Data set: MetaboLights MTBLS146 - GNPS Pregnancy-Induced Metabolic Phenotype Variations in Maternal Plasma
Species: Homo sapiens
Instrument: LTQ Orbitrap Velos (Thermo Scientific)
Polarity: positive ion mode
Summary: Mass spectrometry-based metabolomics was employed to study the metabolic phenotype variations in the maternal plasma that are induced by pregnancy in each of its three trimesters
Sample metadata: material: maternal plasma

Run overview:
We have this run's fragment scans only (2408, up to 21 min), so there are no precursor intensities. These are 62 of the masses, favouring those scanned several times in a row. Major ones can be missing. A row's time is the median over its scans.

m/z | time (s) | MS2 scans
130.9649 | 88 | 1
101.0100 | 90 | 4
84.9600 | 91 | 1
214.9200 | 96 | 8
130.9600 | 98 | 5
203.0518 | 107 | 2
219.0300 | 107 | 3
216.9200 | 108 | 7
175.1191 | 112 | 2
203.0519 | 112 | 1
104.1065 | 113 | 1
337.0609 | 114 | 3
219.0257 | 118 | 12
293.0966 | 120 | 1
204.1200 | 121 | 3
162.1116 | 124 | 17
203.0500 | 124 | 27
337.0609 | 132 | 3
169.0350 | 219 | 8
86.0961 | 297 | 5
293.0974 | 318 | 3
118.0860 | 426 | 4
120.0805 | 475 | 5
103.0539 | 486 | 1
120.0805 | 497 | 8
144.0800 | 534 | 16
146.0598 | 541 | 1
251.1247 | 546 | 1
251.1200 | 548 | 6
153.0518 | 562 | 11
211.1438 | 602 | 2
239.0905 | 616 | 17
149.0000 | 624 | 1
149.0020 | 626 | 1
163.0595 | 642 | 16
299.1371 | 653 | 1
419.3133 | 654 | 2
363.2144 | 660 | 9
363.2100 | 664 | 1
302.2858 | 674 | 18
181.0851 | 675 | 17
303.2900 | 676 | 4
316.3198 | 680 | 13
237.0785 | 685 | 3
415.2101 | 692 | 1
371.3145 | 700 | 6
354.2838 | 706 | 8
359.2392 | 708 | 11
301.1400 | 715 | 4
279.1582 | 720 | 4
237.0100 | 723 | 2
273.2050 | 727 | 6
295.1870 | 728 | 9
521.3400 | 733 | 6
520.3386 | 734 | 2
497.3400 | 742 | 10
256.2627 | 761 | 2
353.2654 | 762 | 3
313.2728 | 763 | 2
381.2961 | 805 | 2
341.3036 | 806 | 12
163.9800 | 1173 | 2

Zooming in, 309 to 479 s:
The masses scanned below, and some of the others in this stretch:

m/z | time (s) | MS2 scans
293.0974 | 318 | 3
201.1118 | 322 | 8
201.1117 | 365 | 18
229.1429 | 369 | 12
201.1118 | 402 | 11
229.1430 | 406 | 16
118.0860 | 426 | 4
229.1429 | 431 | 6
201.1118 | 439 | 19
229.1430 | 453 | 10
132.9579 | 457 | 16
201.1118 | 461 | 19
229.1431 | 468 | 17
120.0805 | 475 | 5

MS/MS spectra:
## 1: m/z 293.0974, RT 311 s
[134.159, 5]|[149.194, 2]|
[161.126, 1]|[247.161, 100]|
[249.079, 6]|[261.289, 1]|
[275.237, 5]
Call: Best ion formula, uncertain: C10H17N2O8+. This ion alone may not settle the call. Much of the strong signal is not assigned to this ion.

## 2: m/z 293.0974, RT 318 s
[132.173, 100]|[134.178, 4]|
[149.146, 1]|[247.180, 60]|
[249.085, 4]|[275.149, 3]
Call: Best ion formula, uncertain: C10H17N2O8+. This ion alone may not settle the call. Much of the strong signal is not assigned to this ion.

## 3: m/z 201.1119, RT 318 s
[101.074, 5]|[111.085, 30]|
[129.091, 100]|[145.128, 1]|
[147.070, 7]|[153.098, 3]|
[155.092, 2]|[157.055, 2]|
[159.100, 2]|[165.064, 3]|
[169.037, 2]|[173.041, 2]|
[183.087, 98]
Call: Best ion formula, uncertain: C10H17O4+. This scan alone may not settle the call. Much of the strong signal is not assigned to this ion.

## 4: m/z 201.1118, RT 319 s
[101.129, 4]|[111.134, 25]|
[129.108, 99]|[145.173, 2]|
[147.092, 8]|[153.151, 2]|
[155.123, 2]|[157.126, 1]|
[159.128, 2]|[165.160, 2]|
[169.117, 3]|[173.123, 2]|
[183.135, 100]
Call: Best ion formula, uncertain: C10H17O4+. This scan alone may not settle the call. Much of the strong signal is not assigned to this ion.

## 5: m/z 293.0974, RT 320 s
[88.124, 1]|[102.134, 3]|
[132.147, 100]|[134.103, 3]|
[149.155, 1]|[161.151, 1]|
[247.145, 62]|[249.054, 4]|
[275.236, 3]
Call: Best ion formula, uncertain: C10H17N2O8+. This ion alone may not settle the call. Much of the strong signal is not assigned to this ion.

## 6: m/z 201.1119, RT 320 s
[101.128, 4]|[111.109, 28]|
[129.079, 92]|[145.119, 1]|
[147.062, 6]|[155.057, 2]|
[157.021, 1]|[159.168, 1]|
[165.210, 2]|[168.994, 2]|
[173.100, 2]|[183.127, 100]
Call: Best ion formula, uncertain: C10H17O4+. This scan alone may not settle the call. Much of the strong signal is not assigned to this ion.

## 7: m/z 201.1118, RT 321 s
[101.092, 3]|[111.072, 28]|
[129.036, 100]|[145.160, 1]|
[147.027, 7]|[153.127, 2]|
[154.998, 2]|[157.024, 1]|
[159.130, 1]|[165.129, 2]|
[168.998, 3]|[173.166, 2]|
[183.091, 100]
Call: Best ion formula, uncertain: C10H17O4+. This scan alone may not settle the call. Much of the strong signal is not assigned to this ion.

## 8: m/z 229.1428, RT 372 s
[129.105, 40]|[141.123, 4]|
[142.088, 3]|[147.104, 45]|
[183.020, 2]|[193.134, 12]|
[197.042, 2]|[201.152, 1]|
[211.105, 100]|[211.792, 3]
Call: Best ion formula, uncertain: C12H21O4+. This scan alone may not settle the call. Much of the strong signal is not assigned to this ion.

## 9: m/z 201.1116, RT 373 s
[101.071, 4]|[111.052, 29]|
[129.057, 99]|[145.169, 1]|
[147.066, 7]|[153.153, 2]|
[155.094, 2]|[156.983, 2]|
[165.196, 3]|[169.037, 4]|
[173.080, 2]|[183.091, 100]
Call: Best ion formula, uncertain: C10H17O4+. This scan alone may not settle the call. Much of the strong signal is not assigned to this ion.

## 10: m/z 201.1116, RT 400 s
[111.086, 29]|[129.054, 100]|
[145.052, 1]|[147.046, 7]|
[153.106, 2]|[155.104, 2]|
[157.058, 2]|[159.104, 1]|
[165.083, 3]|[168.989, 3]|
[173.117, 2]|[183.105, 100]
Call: Best ion formula, uncertain: C10H17O4+. This scan alone may not settle the call. Much of the strong signal is not assigned to this ion.

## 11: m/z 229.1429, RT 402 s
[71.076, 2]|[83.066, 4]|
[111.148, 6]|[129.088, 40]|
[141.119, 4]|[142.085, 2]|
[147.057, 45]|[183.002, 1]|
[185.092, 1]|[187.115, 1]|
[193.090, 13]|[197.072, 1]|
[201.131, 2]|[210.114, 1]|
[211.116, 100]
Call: The ion is C12H21O4+. This scan alone may not settle the call. Much of the strong signal is not assigned to this ion.

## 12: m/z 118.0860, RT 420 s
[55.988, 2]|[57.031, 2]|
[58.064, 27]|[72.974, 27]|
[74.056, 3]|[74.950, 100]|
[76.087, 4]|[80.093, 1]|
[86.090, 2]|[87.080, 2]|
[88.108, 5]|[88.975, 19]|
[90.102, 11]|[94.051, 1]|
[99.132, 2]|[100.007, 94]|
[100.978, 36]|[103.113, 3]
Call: Best ion formula, uncertain: C5H12NO2+. Much of the strong signal is not assigned to this ion.

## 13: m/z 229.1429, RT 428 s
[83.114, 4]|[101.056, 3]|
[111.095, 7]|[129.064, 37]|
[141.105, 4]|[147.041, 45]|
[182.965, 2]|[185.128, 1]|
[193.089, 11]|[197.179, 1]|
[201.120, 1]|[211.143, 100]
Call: Best ion formula, uncertain: C12H21O4+. This scan alone may not settle the call. Much of the strong signal is not assigned to this ion.

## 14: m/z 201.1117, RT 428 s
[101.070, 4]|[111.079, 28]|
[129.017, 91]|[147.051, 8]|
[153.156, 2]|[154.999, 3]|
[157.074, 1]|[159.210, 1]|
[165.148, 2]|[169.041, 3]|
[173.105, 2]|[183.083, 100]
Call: Best ion formula, uncertain: C10H17O4+. This scan alone may not settle the call. Much of the strong signal is not assigned to this ion.

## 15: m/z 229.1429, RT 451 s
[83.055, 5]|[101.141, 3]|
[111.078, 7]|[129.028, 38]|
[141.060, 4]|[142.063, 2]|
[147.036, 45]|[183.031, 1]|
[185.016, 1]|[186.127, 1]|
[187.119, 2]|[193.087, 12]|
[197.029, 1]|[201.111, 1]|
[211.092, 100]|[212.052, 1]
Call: Best ion formula, uncertain: C12H21O4+. This scan alone may not settle the call. Much of the strong signal is not assigned to this ion.

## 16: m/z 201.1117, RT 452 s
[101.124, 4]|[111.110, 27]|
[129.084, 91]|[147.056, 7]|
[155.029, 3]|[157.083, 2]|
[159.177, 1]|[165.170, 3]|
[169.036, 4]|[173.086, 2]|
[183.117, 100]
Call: Best ion formula, uncertain: C10H17O4+. This scan alone may not settle the call. Much of the strong signal is not assigned to this ion.

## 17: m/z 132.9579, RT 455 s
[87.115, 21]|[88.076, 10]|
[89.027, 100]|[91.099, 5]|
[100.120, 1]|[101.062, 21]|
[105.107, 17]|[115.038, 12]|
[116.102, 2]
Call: Reads as inorganic or metal-containing ion. This scan alone may not settle the call.

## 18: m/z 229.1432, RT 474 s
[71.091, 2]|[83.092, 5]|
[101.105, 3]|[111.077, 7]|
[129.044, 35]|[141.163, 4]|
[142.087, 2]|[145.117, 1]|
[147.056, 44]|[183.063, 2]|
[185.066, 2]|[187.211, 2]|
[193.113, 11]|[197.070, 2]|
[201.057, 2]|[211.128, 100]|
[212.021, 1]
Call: Best ion formula, uncertain: C12H21O4+. This scan alone may not settle the call. Much of the strong signal is not assigned to this ion.

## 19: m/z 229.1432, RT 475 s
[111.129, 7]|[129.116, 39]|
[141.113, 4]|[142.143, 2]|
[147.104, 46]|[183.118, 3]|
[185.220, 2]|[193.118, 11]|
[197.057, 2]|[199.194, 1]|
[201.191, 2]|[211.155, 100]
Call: The ion is C12H21O4+. This scan alone may not settle the call. Much of the strong signal is not assigned to this ion.

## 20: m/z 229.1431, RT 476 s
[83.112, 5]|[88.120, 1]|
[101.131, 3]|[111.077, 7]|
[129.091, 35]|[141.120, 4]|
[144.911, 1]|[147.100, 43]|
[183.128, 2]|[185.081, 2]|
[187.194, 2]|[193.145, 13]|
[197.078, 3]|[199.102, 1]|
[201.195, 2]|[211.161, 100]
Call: Best ion formula, uncertain: C12H21O4+. This scan alone may not settle the call. Much of the strong signal is not assigned to this ion.

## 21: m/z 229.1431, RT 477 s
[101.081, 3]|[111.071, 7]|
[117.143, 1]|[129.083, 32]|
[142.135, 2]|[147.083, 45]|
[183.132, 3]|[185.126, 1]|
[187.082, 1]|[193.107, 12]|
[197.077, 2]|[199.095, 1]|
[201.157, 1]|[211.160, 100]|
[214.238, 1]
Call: Best ion formula, uncertain: C12H21O4+. This scan alone may not settle the call. Much of the strong signal is not assigned to this ion.

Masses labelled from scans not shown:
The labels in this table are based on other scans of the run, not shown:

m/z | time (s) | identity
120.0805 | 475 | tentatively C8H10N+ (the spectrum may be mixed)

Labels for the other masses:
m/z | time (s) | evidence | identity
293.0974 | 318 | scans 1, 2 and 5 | tentatively C10H17N2O8+ (the spectrum may be mixed)
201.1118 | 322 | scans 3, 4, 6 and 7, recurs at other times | tentatively C10H17O4+ (the spectrum may be mixed) (perhaps background, or a peak's tail)
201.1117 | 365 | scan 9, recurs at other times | tentatively C10H17O4+ (the spectrum may be mixed) (perhaps background, or a peak's tail)
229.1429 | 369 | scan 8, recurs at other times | tentatively C12H21O4+ (the spectrum may be mixed) (perhaps background, or a peak's tail)
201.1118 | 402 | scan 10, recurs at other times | tentatively C10H17O4+ (the spectrum may be mixed) (perhaps background, or a peak's tail)
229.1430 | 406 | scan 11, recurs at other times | probably C12H21O4+ (the spectrum may be mixed) (perhaps background, or a peak's tail)
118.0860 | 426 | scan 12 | tentatively C5H12NO2+ (the spectrum may be mixed)
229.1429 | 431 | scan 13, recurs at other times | tentatively C12H21O4+ (the spectrum may be mixed) (perhaps background, or a peak's tail)
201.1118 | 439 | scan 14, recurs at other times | tentatively C10H17O4+ (the spectrum may be mixed) (perhaps background, or a peak's tail)
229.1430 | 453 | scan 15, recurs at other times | tentatively C12H21O4+ (the spectrum may be mixed) (perhaps background, or a peak's tail)
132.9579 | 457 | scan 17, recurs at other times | probably an inorganic or metal-containing ion (perhaps background, or a peak's tail)
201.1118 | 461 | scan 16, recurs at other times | tentatively C10H17O4+ (the spectrum may be mixed) (perhaps background, or a peak's tail)
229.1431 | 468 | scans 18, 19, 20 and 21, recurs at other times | tentatively C12H21O4+ (the spectrum may be mixed) (perhaps background, or a peak's tail)